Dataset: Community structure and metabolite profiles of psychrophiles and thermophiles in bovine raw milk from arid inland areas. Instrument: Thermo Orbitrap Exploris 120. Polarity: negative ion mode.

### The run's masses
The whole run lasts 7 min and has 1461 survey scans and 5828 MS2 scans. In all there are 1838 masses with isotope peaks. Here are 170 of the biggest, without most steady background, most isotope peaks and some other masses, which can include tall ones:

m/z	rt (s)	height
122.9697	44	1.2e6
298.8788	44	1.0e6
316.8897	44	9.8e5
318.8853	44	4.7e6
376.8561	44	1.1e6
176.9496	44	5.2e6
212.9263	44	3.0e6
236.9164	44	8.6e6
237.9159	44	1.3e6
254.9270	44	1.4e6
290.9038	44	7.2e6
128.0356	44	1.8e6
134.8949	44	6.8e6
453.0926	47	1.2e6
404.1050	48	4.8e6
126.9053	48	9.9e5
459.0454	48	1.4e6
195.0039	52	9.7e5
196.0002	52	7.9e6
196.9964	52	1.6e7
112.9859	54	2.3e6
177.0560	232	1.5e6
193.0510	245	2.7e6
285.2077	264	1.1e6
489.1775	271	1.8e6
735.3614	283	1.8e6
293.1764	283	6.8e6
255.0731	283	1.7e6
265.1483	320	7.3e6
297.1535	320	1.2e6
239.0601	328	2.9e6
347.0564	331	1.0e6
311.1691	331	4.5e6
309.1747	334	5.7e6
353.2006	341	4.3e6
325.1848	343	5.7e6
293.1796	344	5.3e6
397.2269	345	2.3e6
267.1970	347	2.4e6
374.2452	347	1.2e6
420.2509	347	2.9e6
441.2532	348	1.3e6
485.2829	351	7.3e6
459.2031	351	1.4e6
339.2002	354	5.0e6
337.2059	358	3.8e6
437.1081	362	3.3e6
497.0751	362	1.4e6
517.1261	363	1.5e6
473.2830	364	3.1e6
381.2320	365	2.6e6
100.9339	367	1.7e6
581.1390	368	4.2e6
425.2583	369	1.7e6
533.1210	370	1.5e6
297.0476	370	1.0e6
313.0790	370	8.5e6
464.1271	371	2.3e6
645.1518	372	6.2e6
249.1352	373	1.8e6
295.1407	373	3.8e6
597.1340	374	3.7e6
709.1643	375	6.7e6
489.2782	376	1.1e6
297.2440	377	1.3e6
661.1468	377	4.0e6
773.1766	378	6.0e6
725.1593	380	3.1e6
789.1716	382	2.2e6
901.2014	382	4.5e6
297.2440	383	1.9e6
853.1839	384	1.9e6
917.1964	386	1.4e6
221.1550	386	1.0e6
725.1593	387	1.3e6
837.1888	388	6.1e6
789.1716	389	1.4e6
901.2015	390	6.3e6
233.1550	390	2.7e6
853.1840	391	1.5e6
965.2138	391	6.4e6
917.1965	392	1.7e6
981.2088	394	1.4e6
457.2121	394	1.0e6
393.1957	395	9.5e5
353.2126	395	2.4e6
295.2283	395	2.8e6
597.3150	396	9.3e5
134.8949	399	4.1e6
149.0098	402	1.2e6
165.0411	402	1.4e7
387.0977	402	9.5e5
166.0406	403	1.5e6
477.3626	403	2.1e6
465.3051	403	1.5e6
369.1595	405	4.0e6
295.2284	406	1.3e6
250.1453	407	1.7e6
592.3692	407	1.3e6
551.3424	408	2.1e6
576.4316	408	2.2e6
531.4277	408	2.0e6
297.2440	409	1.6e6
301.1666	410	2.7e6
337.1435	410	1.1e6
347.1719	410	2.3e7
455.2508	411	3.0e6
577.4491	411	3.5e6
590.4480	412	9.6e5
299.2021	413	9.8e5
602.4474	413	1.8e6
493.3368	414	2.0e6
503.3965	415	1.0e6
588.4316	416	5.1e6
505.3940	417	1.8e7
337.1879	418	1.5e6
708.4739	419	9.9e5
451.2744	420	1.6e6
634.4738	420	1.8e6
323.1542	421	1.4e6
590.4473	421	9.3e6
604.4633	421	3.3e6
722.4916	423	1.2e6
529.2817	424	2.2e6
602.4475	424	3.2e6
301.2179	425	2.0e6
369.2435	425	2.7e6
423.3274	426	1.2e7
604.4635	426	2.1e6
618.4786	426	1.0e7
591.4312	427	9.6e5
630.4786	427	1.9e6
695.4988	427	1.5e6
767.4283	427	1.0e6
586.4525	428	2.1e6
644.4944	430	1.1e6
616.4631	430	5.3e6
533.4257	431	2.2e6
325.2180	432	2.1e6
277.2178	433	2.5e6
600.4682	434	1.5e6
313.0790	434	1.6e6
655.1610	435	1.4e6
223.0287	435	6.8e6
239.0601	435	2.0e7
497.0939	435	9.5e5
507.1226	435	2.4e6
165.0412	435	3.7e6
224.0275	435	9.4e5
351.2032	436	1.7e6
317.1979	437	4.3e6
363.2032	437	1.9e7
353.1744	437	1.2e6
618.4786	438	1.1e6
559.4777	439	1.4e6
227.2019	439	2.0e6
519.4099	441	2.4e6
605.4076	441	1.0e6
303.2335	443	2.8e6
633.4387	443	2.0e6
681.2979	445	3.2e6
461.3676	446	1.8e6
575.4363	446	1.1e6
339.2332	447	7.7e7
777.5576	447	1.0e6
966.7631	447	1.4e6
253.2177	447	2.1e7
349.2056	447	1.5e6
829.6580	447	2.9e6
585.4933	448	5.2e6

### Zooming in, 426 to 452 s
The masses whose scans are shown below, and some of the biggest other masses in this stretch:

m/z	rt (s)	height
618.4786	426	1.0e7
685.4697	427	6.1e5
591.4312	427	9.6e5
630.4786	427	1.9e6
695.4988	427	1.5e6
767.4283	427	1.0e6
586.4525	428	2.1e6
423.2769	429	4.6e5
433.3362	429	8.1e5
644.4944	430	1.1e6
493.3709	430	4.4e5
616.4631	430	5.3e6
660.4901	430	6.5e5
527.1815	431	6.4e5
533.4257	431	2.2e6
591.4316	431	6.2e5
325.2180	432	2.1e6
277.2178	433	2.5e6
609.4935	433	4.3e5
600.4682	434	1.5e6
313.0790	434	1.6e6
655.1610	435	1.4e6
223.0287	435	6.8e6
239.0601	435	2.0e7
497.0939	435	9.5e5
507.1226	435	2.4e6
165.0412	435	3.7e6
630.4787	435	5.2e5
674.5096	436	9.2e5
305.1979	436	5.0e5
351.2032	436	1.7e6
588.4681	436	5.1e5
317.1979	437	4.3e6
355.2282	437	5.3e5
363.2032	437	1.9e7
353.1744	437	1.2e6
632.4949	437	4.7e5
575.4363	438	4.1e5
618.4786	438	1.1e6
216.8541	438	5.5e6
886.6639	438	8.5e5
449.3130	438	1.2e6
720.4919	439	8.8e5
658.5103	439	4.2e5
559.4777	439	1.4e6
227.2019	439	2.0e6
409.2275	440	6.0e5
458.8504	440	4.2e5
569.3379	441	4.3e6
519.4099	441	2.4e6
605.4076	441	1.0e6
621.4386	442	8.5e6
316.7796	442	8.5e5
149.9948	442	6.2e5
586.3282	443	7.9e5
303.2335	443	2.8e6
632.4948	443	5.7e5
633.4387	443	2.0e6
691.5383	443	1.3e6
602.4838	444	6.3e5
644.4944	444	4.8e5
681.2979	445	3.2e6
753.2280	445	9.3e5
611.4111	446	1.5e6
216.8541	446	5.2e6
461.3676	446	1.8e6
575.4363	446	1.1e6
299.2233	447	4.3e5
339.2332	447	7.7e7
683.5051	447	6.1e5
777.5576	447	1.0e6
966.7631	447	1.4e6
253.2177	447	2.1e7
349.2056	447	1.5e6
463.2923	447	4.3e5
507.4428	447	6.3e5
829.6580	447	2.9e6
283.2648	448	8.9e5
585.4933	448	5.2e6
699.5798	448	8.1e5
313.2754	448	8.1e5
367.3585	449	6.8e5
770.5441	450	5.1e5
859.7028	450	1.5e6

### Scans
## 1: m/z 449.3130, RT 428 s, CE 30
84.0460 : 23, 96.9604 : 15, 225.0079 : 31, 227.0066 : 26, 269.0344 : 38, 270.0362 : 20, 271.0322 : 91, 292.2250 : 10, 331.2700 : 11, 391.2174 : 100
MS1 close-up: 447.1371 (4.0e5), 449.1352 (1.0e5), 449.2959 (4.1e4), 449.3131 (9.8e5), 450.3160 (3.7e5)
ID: No confident match or formula.

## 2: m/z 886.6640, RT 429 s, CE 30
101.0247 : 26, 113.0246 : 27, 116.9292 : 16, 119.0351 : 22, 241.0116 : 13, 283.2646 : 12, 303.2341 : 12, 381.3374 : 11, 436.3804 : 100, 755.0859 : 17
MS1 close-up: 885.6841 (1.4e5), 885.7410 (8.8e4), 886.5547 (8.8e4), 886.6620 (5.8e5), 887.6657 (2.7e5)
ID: Composition C49H92NO12-; not identified further. (p = 0.98). Class: Sphingolipids.
Fragment ions: 436.3804 C27H50NO3-; 381.3374 C24H45O3-; 303.2341 C20H31O2-; 283.2646 C18H35O2-; 119.0351 C4H7O4-; 113.0246 C5H5O3-; 101.0247 C4H5O3-

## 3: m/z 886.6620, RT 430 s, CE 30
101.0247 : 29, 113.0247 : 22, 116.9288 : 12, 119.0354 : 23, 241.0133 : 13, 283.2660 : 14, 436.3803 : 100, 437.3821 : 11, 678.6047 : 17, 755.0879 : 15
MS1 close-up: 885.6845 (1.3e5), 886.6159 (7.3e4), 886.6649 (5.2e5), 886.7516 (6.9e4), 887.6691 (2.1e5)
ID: Composition C49H92NO12-; not identified further. (p = 0.98). Class: Sphingolipids.
Fragment ions: 678.6047 C42H80NO5-; 436.3803 C27H50NO3-; 283.2660 C18H35O2-; 119.0354 C4H7O4-; 113.0247 C5H5O3-; 101.0247 C4H5O3-

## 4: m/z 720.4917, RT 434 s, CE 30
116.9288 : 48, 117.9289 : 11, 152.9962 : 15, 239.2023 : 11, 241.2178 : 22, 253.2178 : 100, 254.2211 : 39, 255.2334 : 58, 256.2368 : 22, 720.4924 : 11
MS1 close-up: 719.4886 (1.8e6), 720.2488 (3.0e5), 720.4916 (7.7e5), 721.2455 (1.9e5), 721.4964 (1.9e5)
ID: Composition C38H72O10P-; not identified further. (p = 0.97) Class: Glycerophospholipids. What was isolated is the M+1 isotope of that ion.

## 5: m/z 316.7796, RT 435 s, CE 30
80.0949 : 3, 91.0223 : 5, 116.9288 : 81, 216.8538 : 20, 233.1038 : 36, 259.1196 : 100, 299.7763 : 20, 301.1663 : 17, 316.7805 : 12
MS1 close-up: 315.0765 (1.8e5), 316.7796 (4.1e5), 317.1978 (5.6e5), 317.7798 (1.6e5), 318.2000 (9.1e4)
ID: Reads as inorganic or metal-containing ion. This scan alone may not settle the call. (p = 0.78) The spectrum may be mixed.

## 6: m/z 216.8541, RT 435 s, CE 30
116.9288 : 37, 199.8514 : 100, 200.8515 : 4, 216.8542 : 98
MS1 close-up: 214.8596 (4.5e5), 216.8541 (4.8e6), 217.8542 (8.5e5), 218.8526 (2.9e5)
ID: Reads as inorganic or metal-containing ion. (p = 0.80)

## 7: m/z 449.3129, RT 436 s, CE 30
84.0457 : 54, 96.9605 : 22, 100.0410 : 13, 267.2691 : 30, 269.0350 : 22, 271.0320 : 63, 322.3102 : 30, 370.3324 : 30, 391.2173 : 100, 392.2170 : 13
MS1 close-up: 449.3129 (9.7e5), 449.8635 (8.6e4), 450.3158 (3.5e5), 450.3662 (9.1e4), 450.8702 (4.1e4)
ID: No annotation.

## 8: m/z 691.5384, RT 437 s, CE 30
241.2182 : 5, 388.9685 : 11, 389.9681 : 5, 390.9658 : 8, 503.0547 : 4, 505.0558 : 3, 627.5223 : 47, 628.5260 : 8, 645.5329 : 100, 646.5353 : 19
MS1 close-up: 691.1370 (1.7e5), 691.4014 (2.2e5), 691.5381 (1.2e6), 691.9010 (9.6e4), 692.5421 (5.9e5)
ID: Reads as inorganic or metal-containing ion. (p = 0.80)

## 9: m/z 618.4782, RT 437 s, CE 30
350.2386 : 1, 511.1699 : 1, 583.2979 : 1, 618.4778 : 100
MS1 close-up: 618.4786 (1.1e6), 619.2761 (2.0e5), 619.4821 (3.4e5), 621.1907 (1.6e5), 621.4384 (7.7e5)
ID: Ion formula probably C34H68NO6S-.

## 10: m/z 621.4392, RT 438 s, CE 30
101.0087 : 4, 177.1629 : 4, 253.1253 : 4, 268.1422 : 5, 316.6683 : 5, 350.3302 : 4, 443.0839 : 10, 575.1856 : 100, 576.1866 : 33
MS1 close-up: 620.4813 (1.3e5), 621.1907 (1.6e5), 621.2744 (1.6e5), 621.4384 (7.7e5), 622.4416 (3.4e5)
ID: Ion formula probably C36H61O8-. Some main peaks are unassigned, so the spectrum may be mixed.

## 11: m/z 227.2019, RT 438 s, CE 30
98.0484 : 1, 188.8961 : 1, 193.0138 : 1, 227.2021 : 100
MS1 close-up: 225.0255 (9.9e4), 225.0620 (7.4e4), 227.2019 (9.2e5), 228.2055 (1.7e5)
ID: Ion formula probably C14H27O2-.

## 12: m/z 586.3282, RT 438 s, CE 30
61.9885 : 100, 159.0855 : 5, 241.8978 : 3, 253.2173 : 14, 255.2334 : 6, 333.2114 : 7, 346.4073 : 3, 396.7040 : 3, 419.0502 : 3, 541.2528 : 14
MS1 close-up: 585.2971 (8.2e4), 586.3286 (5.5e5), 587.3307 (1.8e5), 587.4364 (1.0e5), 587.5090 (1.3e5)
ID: Tentative formulas, best first: C26H52NO11S- 0.13.

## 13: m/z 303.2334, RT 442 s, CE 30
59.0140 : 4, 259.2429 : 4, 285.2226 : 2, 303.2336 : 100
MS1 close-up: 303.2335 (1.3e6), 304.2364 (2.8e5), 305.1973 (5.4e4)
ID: Likely formula C20H32O2 ([M-H]-, ion C20H31O2-). (p = 0.93).
Fragment ions: 303.2336 precursor; 285.2226 C20H29O- (loss of H2O); 259.2429 C19H31- (loss of CO2); 59.0140 C2H3O2-

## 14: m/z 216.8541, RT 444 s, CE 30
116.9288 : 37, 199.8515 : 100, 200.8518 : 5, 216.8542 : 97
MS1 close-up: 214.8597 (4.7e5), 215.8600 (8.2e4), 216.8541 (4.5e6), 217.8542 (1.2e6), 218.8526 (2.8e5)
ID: Reads as inorganic or metal-containing ion. (p = 0.80)

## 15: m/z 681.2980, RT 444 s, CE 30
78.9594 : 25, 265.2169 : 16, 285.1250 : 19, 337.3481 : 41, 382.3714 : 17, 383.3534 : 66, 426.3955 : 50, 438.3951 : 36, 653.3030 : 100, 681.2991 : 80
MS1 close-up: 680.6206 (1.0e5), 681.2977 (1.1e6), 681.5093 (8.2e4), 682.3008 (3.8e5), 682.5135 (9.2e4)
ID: Mass differences fit CO to 653.3030.

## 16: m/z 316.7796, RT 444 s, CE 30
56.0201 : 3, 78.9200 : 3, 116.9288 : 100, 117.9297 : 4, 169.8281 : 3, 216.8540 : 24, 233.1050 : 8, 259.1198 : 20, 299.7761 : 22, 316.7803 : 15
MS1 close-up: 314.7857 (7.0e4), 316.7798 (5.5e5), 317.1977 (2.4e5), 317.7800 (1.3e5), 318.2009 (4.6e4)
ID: Reads as inorganic or metal-containing ion. (p = 0.80)

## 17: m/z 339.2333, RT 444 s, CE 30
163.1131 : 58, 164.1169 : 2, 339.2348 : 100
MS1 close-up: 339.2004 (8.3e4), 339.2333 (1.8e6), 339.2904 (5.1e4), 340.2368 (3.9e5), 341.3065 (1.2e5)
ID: Tentatively 2,2`-Methylenebis(6-tert-butyl-p-cresol), Cc1cc(Cc2cc(C)cc(C(C)(C)C)c2O)c(O)c(C(C)(C)C)c1 or a related isomer (C23H32O2, [M-H]-). (p = 0.53). Class: Benzene and substituted derivatives.
Fragment ions: 339.2348 precursor; 163.1131 C11H15O- (loss of C12H16O)
Chance of each structure for C23H32O2 [M-H]-: 2,2`-Methylenebis(6-tert-butyl-p-cresol), Cc1cc(Cc2cc(C)cc(C(C)(C)C)c2O)c(O)c(C(C)(C)C)c1: 0.43; Cc1ccc(Cc2ccc(C)c(C(C)(C)C)c2O)c(O)c1C(C)(C)C: 0.05; 2-[(2-hydroxy-5-pentylphenyl)methyl]-4-pentylphenol, CCCCCc1ccc(O)c(Cc2cc(CCCCC)ccc2O)c1: 0.05; Cc1cc(Cc2cc(C)cc(C(C)(C)C)c2O)c(O)c(CC(C)C)c1: 0.04; something else: 0.43

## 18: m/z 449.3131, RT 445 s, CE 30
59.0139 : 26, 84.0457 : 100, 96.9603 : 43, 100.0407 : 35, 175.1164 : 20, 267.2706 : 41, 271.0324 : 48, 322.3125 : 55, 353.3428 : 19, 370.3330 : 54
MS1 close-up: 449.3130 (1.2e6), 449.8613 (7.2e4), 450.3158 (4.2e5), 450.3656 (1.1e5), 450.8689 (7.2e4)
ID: Unknown.

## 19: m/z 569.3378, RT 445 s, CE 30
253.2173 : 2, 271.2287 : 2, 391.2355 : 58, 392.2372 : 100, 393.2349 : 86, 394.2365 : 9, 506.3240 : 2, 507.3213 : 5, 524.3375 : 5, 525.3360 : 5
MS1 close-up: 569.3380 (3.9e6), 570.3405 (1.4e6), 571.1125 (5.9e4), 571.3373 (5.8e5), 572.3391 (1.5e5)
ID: Tentative formulas, best first: C29H50N2O7P- 0.16.

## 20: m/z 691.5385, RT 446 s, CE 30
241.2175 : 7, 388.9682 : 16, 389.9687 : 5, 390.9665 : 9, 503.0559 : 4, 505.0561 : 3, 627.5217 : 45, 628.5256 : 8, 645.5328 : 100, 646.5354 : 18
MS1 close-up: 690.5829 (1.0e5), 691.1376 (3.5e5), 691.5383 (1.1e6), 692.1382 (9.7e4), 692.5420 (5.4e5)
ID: Reads as inorganic or metal-containing ion. (p = 0.80)

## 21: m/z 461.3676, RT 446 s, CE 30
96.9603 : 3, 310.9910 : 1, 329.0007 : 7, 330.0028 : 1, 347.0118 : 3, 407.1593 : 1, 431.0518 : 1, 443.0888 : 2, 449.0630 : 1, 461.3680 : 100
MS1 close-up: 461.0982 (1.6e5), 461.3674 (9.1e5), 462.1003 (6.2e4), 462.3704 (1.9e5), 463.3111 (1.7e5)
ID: Ion formula probably C26H53O4S-.

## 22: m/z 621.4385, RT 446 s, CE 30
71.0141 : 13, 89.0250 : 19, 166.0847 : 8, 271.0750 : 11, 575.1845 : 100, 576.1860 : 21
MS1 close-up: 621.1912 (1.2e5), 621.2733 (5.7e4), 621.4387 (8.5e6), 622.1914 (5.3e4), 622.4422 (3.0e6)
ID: Ion formula probably C36H61O8-. Some main peaks are unassigned, so the spectrum may be mixed.

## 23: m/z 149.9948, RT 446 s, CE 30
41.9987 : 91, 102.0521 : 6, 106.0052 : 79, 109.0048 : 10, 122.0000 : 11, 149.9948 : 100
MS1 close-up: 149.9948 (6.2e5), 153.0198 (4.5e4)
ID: Likely formula C5HN3O3 ([M-H]-, ion C5N3O3-).

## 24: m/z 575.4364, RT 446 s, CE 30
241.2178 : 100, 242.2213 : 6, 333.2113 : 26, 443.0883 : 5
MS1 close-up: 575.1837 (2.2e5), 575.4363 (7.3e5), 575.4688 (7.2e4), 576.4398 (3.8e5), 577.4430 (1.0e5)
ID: Ion formula probably C35H59O6-. Another ion of the same compound would help confirm this. (p = 0.52).
Fragment ions: 241.2178 C15H29O2-

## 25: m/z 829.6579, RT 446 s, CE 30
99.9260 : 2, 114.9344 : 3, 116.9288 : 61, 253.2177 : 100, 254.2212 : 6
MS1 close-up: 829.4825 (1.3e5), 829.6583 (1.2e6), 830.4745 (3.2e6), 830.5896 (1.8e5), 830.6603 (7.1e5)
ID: Ion formula probably C51H89O8-. (p = 0.64).
Fragment ions: 253.2177 C16H29O2-

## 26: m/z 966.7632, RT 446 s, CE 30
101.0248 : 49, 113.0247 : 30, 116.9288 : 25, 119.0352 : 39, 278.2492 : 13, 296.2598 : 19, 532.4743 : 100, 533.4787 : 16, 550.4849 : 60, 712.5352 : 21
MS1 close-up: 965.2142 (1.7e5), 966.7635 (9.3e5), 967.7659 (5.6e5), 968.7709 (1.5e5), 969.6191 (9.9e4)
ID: Unassigned.

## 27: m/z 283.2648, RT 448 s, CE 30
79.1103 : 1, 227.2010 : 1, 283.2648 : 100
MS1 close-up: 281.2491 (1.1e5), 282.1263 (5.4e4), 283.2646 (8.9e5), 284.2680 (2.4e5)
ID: Composition C18H35O2-; not identified further. This scan alone may not settle the call.

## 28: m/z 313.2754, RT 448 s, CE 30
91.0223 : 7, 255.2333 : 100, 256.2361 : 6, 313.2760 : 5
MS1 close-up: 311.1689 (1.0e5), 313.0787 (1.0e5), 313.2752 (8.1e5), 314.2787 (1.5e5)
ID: Tentatively the lipid FA 19:0;O (C19H38O3, [M-H]-). (p = 0.51).
Fragment ions: 313.2760 precursor; 255.2333 C16H31O2- (loss of C3H6O)

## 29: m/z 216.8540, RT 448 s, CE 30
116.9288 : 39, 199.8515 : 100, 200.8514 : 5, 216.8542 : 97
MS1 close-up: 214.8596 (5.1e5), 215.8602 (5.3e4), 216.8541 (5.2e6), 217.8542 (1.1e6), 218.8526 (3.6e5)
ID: Reads as inorganic or metal-containing ion. (p = 0.80)

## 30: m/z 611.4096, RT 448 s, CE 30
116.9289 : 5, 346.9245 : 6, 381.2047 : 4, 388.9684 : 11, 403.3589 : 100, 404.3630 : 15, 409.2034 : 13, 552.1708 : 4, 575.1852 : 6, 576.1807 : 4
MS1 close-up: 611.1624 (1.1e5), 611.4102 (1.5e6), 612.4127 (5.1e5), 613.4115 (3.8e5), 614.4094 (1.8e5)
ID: Tentative formulas, best first: C36H55N2O6- 0.09.

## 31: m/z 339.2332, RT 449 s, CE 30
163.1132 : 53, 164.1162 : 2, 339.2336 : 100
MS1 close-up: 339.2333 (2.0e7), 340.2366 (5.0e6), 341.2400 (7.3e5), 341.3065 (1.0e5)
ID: [M-H]- of C23H32O2, probably 2,2`-Methylenebis(6-tert-butyl-p-cresol), Cc1cc(Cc2cc(C)cc(C(C)(C)C)c2O)c(O)c(C(C)(C)C)c1. (p = 0.88). Class: Benzene and substituted derivatives.
Fragment ions: 339.2336 precursor; 163.1132 C11H15O- from *c1cc(C)cc(C(C)(C)C)c1O
Chance of each structure for C23H32O2 [M-H]-: 2,2`-Methylenebis(6-tert-butyl-p-cresol), Cc1cc(Cc2cc(C)cc(C(C)(C)C)c2O)c(O)c(C(C)(C)C)c1: 0.88; something else: 0.12

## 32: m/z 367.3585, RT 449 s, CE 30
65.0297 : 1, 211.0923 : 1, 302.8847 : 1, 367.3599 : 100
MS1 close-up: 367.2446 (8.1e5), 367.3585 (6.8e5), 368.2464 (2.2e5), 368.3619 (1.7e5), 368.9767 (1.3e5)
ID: Ion formula probably C24H47O2-. The spectrum may be mixed.

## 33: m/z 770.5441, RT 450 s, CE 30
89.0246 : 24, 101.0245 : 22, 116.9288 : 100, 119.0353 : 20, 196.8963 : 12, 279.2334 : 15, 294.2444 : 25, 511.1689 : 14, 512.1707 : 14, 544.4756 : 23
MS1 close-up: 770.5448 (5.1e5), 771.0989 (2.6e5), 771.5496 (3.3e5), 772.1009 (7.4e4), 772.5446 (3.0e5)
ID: Ion formula probably C42H76NO11-. (p = 0.84).
Fragment ions: 544.4756 C35H62NO3-; 294.2444 C18H32NO2-; 279.2334 C18H31O2-; 119.0353 C4H7O4-; 101.0245 C4H5O3-; 89.0246 C3H5O3-

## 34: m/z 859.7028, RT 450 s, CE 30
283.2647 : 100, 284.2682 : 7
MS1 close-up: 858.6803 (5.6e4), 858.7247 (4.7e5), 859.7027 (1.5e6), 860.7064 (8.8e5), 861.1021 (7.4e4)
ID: Ion formula probably C53H95O8-.
Fragment ions: 283.2647 C18H35O2-

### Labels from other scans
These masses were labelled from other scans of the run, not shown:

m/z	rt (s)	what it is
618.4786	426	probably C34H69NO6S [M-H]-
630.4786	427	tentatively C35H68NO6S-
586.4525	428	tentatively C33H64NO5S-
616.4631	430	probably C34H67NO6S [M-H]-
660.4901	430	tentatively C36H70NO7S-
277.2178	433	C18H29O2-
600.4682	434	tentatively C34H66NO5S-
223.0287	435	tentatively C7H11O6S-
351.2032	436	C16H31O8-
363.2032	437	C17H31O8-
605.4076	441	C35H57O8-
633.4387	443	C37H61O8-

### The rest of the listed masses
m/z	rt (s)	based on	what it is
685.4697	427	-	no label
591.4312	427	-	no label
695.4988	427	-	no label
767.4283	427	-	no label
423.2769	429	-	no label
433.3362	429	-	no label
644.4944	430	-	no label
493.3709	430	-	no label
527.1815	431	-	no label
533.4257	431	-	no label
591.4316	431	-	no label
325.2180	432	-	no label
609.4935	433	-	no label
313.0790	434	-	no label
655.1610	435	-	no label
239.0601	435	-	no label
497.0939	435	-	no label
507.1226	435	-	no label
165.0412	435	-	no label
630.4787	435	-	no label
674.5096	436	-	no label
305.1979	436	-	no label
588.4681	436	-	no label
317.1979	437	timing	probably [M-H]- of the molecule that gives 363.2032 (C16H30O6)
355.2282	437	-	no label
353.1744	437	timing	probably [M+Cl]- of the molecule that gives 363.2032 (C16H30O6)
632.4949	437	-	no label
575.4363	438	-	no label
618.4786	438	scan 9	tentatively C34H68NO6S-
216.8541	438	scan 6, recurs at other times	probably an inorganic or metal-containing ion (perhaps background, or a peak's tail)
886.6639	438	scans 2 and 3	C49H92NO12-
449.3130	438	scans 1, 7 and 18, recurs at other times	no label (perhaps background, or a peak's tail)
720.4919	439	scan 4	perhaps an isotope peak of C38H72O10P-
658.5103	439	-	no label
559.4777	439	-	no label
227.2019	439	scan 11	tentatively C14H27O2-
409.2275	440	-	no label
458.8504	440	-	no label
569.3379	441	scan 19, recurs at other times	no label (perhaps background, or a peak's tail)
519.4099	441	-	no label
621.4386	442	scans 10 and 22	tentatively C36H61O8- (the spectrum may be mixed)
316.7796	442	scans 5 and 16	probably an inorganic or metal-containing ion
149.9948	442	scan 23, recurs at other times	probably C5HN3O3 [M-H]- (perhaps background, or a peak's tail)
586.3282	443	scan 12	no label
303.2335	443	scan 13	probably C20H32O2 [M-H]-
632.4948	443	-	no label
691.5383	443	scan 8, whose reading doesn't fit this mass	no label
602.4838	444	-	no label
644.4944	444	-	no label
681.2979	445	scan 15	no label
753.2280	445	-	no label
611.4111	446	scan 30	no label
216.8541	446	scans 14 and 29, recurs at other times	probably an inorganic or metal-containing ion (perhaps background, or a peak's tail)
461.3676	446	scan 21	tentatively C26H53O4S-
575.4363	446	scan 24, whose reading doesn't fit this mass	no label
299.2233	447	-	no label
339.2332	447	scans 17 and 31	likely 2,2`-Methylenebis(6-tert-butyl-p-cresol), C23H32O2 [M-H]-, usually a lab contaminant
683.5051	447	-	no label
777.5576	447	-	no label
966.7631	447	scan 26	no label
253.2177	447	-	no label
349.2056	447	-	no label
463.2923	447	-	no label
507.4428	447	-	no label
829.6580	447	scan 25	tentatively C51H89O8-
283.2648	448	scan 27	probably C18H35O2-
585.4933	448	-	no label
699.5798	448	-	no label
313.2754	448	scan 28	tentatively FA 19:0;O, C19H38O3 [M-H]-
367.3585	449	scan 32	tentatively C24H47O2- (the spectrum may be mixed)
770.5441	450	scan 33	tentatively C42H76NO11-
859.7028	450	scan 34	tentatively C53H95O8-

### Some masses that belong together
- At 437 s, 3 masses probably come from one molecule, C16H30O6: 363.2032 [M+HCOO]-, 317.1979 [M-H]- and 353.1744 [M+Cl]-.